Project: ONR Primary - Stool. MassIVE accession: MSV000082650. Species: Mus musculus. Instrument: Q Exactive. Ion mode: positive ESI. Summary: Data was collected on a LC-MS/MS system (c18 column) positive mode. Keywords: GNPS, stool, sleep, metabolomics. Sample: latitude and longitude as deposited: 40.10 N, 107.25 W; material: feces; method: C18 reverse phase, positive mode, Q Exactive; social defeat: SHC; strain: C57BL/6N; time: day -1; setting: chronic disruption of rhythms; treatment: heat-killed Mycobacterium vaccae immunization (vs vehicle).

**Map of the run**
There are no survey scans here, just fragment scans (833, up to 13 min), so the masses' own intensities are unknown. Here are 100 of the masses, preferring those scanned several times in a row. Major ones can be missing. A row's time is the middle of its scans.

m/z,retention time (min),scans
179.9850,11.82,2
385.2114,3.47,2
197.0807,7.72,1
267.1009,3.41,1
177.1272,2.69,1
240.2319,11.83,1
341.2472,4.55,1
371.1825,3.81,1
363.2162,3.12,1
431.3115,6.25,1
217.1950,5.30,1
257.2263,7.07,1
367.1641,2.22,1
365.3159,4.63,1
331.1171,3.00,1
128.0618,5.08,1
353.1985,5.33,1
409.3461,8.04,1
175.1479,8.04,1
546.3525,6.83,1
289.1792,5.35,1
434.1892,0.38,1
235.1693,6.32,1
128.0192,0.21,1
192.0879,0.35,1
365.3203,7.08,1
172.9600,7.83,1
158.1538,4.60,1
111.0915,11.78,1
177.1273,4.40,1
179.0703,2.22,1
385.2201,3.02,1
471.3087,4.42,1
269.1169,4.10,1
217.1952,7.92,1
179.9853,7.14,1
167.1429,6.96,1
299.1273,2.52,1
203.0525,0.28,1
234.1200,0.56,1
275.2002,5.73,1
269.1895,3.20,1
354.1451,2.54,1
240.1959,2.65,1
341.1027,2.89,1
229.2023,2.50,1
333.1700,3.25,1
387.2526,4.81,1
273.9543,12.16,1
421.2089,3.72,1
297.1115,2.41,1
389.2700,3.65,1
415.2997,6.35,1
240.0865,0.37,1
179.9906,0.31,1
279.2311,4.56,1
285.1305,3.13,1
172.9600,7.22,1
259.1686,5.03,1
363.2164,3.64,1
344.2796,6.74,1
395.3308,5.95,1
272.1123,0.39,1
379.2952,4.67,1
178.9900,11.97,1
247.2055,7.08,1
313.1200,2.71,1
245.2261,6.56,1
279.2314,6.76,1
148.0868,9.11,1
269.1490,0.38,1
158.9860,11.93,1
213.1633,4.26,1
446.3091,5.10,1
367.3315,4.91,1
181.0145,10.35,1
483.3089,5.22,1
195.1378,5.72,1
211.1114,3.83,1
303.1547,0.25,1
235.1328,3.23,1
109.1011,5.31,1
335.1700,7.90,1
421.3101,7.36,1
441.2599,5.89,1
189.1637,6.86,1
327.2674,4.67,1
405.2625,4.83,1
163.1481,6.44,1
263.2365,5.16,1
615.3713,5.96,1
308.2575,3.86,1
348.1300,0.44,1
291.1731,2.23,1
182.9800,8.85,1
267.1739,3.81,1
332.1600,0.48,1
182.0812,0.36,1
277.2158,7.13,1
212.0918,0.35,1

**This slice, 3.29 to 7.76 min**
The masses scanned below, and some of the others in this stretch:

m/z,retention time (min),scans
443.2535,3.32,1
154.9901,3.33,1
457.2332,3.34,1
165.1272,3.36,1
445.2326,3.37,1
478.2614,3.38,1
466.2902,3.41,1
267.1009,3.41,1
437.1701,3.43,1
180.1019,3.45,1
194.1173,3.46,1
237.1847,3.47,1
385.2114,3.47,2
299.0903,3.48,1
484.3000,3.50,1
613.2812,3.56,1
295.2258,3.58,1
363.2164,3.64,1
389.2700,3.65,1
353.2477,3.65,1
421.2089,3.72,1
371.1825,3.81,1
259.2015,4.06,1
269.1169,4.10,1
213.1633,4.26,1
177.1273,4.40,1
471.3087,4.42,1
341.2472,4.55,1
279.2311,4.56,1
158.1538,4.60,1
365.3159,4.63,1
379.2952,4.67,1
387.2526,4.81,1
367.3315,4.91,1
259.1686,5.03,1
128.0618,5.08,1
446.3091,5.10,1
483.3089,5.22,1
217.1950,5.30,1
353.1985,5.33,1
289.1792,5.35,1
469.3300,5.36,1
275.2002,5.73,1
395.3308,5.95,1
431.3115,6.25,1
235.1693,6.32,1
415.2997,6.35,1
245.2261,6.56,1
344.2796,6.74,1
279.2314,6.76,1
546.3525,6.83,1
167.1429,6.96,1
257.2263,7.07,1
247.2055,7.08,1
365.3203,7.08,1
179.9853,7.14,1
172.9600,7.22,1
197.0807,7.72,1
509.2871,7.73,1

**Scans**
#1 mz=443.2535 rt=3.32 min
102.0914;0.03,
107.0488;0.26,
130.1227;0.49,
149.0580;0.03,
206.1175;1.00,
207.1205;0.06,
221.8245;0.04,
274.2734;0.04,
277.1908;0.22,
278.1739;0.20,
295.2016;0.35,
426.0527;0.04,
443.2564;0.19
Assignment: Likely formula C25H34N2O5 ([M+H]+, ion C25H35N2O5+).
Peaks: 443.2564 = C25H35N2O5+ precursor; 295.2016 = C16H27N2O3+; 277.1908 = C16H25N2O2+; 206.1175 = C12H16NO2+; 130.1227 = C7H16NO+; 107.0488 = C7H7O+
Possible structures for C25H34N2O5 [M+H]+ (probability): O=C(CCc1ccc(O)cc1)NCCCN(CCCCO)C(=O)CCc1ccc(O)cc1 (in silico) 0.18; other 0.82

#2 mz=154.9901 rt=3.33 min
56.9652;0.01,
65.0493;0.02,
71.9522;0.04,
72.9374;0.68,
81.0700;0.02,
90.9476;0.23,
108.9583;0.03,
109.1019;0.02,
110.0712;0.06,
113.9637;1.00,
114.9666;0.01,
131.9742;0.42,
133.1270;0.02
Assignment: Likely inorganic or metal-containing ion.

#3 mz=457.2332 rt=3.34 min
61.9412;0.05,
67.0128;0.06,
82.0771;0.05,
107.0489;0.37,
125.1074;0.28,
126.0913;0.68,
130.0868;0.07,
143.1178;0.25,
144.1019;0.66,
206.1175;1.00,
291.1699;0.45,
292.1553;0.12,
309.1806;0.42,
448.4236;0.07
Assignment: Best ion formula, uncertain: C25H33N2O6+.
Peaks: 309.1806 = C16H25N2O4+; 292.1553 = C16H22NO4+; 291.1699 = C16H23N2O3+; 206.1175 = C12H16NO2+; 144.1019 = C7H14NO2+; 143.1178 = C7H15N2O+; 130.0868 = C6H12NO2+; 126.0913 = C7H12NO+; 125.1074 = C7H13N2+; 107.0489 = C7H7O+
Possible structures for C25H32N2O6 [M+H]+ (probability): O=C(O)CCCN(CCCNC(=O)CCc1ccc(O)cc1)C(=O)CCc1ccc(O)cc1 (in silico) 0.12; other 0.88

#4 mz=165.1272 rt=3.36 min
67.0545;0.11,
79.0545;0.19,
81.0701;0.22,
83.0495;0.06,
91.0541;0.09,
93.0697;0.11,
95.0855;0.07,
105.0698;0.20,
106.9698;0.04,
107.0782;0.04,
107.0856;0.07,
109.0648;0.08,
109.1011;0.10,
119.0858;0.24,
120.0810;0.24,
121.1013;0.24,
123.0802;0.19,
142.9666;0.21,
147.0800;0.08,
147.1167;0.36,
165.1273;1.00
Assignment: Precursor loses H2O to 147.1167, C3H6 to 123.0802, C2H6O to 119.0858, C4H8 to 109.0648. By mass alone: 147.1167 C11H15+, 121.1013 C9H13+, 120.0810 C8H10N+, 119.0858 C9H11+, 109.1011 C8H13+, 109.0648 C7H9O+, 107.0856 C8H11+, 105.0698 C8H9+, 95.0855 C7H11+, 93.0697 C7H9+, 91.0541 C7H7+, 83.0495 C5H7O+, 81.0701 C6H9+, 79.0545 C6H7+, 67.0545 C5H7+.

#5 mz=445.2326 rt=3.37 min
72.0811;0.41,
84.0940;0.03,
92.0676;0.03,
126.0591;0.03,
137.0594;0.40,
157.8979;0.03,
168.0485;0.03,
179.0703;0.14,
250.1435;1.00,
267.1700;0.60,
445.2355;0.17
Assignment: [M+H]+ of C24H32N2O6; best candidate, uncertain: JBIR-94, COc1cc(CCC(=O)NCCCCNC(=O)CCc2ccc(O)c(OC)c2)ccc1O. Class: Phenols.
Peaks: 445.2355 = C24H33N2O6+ precursor; 267.1700 = C14H23N2O3+; 250.1435 = C14H20NO3+; 179.0703 = C10H11O3+; 137.0594 = C8H9O2+; 72.0811 = C4H10N+
Possible structures for C24H32N2O6 [M+H]+ (probability): JBIR-94, COc1cc(CCC(=O)NCCCCNC(=O)CCc2ccc(O)c(OC)c2)ccc1O 0.69; other 0.31

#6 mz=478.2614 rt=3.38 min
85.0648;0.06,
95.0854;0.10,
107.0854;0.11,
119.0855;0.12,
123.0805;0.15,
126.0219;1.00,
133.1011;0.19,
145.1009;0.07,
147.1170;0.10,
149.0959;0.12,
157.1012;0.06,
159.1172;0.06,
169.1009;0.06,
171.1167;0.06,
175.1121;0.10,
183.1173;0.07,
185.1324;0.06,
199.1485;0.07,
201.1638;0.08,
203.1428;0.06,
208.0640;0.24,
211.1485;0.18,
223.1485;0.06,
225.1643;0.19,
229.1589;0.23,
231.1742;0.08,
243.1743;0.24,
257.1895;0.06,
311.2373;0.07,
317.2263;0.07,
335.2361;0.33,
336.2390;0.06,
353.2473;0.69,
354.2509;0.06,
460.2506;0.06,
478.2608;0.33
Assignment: Likely formula C26H43NO7S ([M+H-2H2O]+, ion C26H40NO5S+). Class: Steroids and steroid derivatives.
Peaks: 478.2608 = C26H40NO5S+ precursor; 460.2506 = C26H38NO4S+ (loss of H2O); 353.2473 = C24H33O2+; 335.2361 = C24H31O+; 317.2263 = C24H29+; 311.2373 = C22H31O+; 257.1895 = C18H25O+; 243.1743 = C17H23O+; 231.1742 = C16H23O+; 229.1589 = C16H21O+; 225.1643 = C17H21+; 223.1485 = C17H19+; 211.1485 = C16H19+; 208.0640 = C7H14NO4S+; 203.1428 = C14H19O+; 201.1638 = C15H21+; 199.1485 = C15H19+; 185.1324 = C14H17+; 183.1173 = C14H15+; 175.1121 = C12H15O+; 171.1167 = C13H15+; 169.1009 = C13H13+; 159.1172 = C12H15+; 157.1012 = C12H13+; 149.0959 = C10H13O+; 147.1170 = C11H15+; 145.1009 = C11H13+; 133.1011 = C10H13+; 126.0219 = C2H8NO3S+; 123.0805 = C8H11O+; 119.0855 = C9H11+; 107.0854 = C8H11+; 95.0854 = C7H11+; 85.0648 = C5H9O+
Possible structures (probability): CC(CCC(=O)NCCS(=O)(=O)O)C1CCC2C3C=CC4CC(=O)CCC4(C)C3CC(O)C12C as [M+H-H2O]+ (in silico) 0.07; CC(CCC(=O)NCCS(=O)(=O)O)C1CCC2=C3CCC4CC(=O)CCC4(C)C3C=CC21C as [M+H]+ (in silico) 0.04; other 0.89

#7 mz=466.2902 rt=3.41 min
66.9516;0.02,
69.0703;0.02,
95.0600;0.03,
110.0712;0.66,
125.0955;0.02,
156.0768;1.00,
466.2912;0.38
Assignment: Best ion formula, uncertain: C24H40N3O6+.
Peaks: 466.2912 = C24H40N3O6+ precursor; 156.0768 = C6H10N3O2+; 110.0712 = C5H8N3+

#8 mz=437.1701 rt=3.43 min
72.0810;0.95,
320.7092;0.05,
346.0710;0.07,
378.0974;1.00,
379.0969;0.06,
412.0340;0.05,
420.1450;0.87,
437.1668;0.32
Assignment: Best ion formula, uncertain: C24H25N2O6+.
Peaks: 437.1668 = C24H25N2O6+ precursor; 420.1450 = C24H22NO6+ (loss of NH3); 378.0974 = C21H16NO6+ (loss of C3H9N); 72.0810 = C4H10N+

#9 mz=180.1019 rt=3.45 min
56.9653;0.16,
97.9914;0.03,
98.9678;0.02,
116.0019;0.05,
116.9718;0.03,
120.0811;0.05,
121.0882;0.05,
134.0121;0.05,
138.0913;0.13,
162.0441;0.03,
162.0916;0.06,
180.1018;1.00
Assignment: Ion formula C10H14NO2+; adduct and structure open.

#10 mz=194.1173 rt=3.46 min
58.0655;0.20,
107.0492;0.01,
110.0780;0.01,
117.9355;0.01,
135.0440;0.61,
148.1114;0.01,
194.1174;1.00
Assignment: [M]+ of C11H16NO2; best candidate, uncertain: (4-carboxyphenyl)methyl-trimethylazanium, C[N+](C)(C)Cc1ccc(C(=O)O)cc1.
Peaks: 194.1174 = C11H16NO2+ precursor; 135.0440 = C8H7O2+ (loss of C3H9N); 58.0655 = C3H8N+
Possible structures for C11H16NO2 [M]+ (probability): (4-carboxyphenyl)methyl-trimethylazanium, C[N+](C)(C)Cc1ccc(C(=O)O)cc1 0.58; (3-carboxyphenyl)methyl-trimethylazanium, C[N+](C)(C)Cc1cccc(C(=O)O)c1 0.06; other 0.36

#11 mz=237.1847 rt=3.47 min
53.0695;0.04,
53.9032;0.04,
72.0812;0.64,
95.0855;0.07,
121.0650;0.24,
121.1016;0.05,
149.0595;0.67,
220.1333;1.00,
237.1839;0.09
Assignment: Ion formula C15H25O2+; adduct and structure open. A better scan would help confirm this. Much of the strong signal is not assigned to this ion.

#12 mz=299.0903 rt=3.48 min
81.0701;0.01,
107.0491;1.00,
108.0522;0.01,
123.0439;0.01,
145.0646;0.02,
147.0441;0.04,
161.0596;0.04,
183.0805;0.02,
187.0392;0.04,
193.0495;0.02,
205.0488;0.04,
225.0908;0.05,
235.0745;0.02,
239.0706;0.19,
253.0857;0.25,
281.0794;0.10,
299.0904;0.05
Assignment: Likely formula C17H14O5 ([M+H]+, ion C17H15O5+).
Peaks: 299.0904 = C17H15O5+ precursor; 253.0857 = C16H13O3+ (loss of CH2O2); 239.0706 = C15H11O3+ (loss of C2H4O2); 225.0908 = C15H13O2+ (loss of C2H2O3); 187.0392 = C11H7O3+; 161.0596 = C10H9O2+; 107.0491 = C7H7O+
Possible structures for C17H14O5 [M+H]+ (probability): O=C1C=C(c2ccc(O)cc2O)C(Cc2ccc(O)cc2)O1 0.49; O=C(O)C=C1c2ccc(O)cc2OC1Cc1ccc(O)cc1 0.04; O=C1OC(Cc2ccc(O)cc2)C(c2ccc(O)cc2)=C1O 0.03; other 0.44

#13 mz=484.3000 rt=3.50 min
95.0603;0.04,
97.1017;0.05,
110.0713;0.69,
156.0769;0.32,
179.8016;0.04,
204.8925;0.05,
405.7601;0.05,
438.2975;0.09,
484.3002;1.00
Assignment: Likely formula C24H41N3O7 ([M+H]+, ion C24H42N3O7+). Class: Carboxylic acids and derivatives.
Peaks: 484.3002 = C24H42N3O7+ precursor; 438.2975 = C23H40N3O5+ (loss of CH2O2); 156.0769 = C6H10N3O2+; 110.0713 = C5H8N3+; 97.1017 = C7H13+; 95.0603 = C5H7N2+
Possible structures for C24H41N3O7 [M+H]+ (probability): CC(CCCCCCCCCC(=O)NC(Cc1cnc[nH]1)C(=O)O)OC1OC(C)C(O)CC1O (in silico) 0.11; other 0.89

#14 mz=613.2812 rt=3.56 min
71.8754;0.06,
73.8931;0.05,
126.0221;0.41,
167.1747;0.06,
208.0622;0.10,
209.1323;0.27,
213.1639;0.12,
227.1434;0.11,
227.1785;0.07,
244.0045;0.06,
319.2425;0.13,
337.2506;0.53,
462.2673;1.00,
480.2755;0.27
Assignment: Ion formula C26H49N2O10S2+; adduct and structure open.

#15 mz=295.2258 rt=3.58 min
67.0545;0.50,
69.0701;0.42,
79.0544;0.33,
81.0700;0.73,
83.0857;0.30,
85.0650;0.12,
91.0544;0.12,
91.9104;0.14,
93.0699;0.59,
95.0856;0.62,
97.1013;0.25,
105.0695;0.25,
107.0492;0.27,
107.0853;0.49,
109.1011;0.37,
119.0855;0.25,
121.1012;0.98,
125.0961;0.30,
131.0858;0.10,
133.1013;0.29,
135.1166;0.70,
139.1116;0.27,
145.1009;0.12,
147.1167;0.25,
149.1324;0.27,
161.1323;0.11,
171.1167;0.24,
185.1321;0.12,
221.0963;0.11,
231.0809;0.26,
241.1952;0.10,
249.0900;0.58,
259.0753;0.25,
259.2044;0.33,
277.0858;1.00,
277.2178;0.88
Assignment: Ion formula C18H31O3+; adduct and structure open.
Peaks: 241.1952 = C18H25+ (loss of 3 H2O); 161.1323 = C12H17+; 149.1324 = C11H17+; 147.1167 = C11H15+; 145.1009 = C11H13+; 139.1116 = C9H15O+; 135.1166 = C10H15+; 133.1013 = C10H13+; 131.0858 = C10H11+; 125.0961 = C8H13O+; 121.1012 = C9H13+; 119.0855 = C9H11+; 109.1011 = C8H13+; 107.0853 = C8H11+; 107.0492 = C7H7O+; 105.0695 = C8H9+; 97.1013 = C7H13+; 95.0856 = C7H11+; 93.0699 = C7H9+; 91.0544 = C7H7+; 85.0650 = C5H9O+; 83.0857 = C6H11+; 81.0700 = C6H9+; 79.0544 = C6H7+; 69.0701 = C5H9+; 67.0545 = C5H7+

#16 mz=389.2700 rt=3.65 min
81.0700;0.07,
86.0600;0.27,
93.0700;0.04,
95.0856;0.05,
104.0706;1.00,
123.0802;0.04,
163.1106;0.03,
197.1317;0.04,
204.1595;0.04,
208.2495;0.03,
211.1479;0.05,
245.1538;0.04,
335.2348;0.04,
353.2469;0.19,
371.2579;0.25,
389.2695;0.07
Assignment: Best ion formula, uncertain: C24H37O4+. A better scan would help confirm this. Much of the strong signal is not assigned to this ion.

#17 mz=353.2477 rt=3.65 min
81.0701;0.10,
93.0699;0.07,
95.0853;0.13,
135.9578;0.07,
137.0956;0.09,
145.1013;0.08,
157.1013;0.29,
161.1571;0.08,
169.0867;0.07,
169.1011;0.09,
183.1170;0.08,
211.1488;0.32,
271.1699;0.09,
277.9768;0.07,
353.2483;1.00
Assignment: Best ion formula, uncertain: C24H33O2+.
Peaks: 353.2483 = C24H33O2+ precursor; 271.1699 = C18H23O2+ (loss of C6H10); 211.1488 = C16H19+; 183.1170 = C14H15+; 169.1011 = C13H13+; 157.1013 = C12H13+; 145.1013 = C11H13+; 137.0956 = C9H13O+; 95.0853 = C7H11+; 93.0699 = C7H9+; 81.0701 = C6H9+

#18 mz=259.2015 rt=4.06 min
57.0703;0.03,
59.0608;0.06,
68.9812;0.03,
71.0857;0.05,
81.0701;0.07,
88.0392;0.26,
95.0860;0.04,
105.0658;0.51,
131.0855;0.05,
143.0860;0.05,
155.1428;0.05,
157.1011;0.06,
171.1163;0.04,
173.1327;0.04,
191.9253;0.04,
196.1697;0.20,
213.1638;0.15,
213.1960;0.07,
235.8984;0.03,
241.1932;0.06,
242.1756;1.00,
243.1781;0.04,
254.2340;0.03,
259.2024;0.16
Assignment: Likely formula C13H26N2O3 ([M+H]+, ion C13H27N2O3+). Class: Carboxylic acids and derivatives.
Peaks: 259.2024 = C13H27N2O3+ precursor; 242.1756 = C13H24NO3+ (loss of NH3); 213.1960 = C12H25N2O+ (loss of CH2O2); 196.1697 = C12H22NO+ (loss of CH5NO2); 155.1428 = C10H19O+; 131.0855 = C10H11+; 105.0658 = C3H9N2O2+; 95.0860 = C7H11+; 88.0392 = C3H6NO2+; 81.0701 = C6H9+; 71.0857 = C5H11+; 59.0608 = C2H7N2+
Possible structures for C13H26N2O3 [M+H]+ (probability): CCCCCCCCCC(=O)NCC(N)C(=O)O (in silico) 0.14; CCCCCCCCCC(=O)NC(CN)C(=O)O (in silico) 0.07; other 0.79

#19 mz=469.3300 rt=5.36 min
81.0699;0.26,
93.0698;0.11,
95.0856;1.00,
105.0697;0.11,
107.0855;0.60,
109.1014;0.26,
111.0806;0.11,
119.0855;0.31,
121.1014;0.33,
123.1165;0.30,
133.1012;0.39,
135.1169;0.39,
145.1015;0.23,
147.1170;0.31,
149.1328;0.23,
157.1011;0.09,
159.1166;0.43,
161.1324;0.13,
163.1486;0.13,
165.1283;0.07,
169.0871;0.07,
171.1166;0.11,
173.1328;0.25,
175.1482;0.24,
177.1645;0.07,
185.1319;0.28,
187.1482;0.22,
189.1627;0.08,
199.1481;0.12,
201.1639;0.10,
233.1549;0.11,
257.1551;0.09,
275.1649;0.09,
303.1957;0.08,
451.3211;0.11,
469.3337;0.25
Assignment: Ion formula C30H45O4+; adduct and structure open.
Peaks: 469.3337 = C30H45O4+ precursor; 451.3211 = C30H43O3+ (loss of H2O); 303.1957 = C19H27O3+; 275.1649 = C17H23O3+; 201.1639 = C15H21+; 199.1481 = C15H19+; 187.1482 = C14H19+; 185.1319 = C14H17+; 177.1645 = C13H21+; 175.1482 = C13H19+; 173.1328 = C13H17+; 171.1166 = C13H15+; 165.1283 = C11H17O+; 163.1486 = C12H19+; 161.1324 = C12H17+; 159.1166 = C12H15+; 157.1011 = C12H13+; 149.1328 = C11H17+; 147.1170 = C11H15+; 145.1015 = C11H13+; 135.1169 = C10H15+; 133.1012 = C10H13+; 123.1165 = C9H15+; 121.1014 = C9H13+; 119.0855 = C9H11+; 111.0806 = C7H11O+; 109.1014 = C8H13+; 107.0855 = C8H11+; 105.0697 = C8H9+; 95.0856 = C7H11+; 93.0698 = C7H9+; 81.0699 = C6H9+

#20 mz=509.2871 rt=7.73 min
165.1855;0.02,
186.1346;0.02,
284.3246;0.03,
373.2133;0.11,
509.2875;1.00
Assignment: Ion formula C29H42NaO6+; adduct and structure open. Another ion of the same compound would help confirm this.
Peaks: 509.2875 = C29H42NaO6+ precursor; 373.2133 = C24H30NaO2+

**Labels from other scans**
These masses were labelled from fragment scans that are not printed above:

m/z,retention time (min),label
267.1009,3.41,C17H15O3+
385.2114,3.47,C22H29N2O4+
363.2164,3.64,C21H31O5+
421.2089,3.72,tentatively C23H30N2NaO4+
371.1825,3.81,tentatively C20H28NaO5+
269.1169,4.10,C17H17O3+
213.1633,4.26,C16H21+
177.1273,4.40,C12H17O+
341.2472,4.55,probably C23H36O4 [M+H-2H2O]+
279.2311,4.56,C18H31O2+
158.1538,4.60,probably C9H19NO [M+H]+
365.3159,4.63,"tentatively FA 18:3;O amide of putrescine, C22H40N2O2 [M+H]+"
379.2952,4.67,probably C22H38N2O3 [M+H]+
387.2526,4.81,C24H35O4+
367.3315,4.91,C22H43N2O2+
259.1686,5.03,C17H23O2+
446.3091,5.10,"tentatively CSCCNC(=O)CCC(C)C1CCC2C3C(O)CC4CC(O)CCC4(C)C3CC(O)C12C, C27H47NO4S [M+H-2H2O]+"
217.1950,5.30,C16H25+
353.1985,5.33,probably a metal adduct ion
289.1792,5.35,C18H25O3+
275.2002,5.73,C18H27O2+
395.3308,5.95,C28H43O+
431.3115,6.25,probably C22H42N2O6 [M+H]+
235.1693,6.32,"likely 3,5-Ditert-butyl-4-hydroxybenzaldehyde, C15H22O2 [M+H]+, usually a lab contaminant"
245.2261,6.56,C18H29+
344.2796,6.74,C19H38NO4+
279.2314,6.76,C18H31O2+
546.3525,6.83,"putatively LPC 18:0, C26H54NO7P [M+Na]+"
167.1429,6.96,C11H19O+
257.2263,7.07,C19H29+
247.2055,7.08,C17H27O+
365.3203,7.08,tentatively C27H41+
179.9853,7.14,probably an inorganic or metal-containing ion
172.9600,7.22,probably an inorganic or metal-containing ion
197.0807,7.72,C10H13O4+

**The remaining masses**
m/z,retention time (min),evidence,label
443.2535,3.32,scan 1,probably C25H34N2O5 [M+H]+
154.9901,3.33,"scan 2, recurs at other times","probably an inorganic or metal-containing ion (perhaps background, or a peak's tail)"
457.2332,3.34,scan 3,tentatively C25H33N2O6+
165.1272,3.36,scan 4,unknown
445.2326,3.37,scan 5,"tentatively JBIR-94, C24H32N2O6 [M+H]+"
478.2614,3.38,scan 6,probably C26H43NO7S [M+H-2H2O]+
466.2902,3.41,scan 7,tentatively C24H40N3O6+
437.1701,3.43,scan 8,tentatively C24H25N2O6+
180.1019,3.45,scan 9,probably C10H14NO2+
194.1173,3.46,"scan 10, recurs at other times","tentatively (4-carboxyphenyl)methyl-trimethylazanium, C11H16NO2 [M]+, usually a lab contaminant (perhaps background, or a peak's tail)"
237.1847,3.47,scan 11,probably C15H25O2+ (the spectrum may be mixed)
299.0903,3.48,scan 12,probably C17H14O5 [M+H]+
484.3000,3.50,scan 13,probably C24H41N3O7 [M+H]+
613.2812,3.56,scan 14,probably C26H49N2O10S2+
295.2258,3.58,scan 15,C18H31O3+
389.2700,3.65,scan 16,tentatively C24H37O4+ (the spectrum may be mixed)
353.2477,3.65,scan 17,tentatively C24H33O2+
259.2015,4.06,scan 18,probably C13H26N2O3 [M+H]+
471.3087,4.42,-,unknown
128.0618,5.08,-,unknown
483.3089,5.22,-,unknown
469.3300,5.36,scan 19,C30H45O4+
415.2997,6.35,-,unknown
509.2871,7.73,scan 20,probably C29H42NaO6+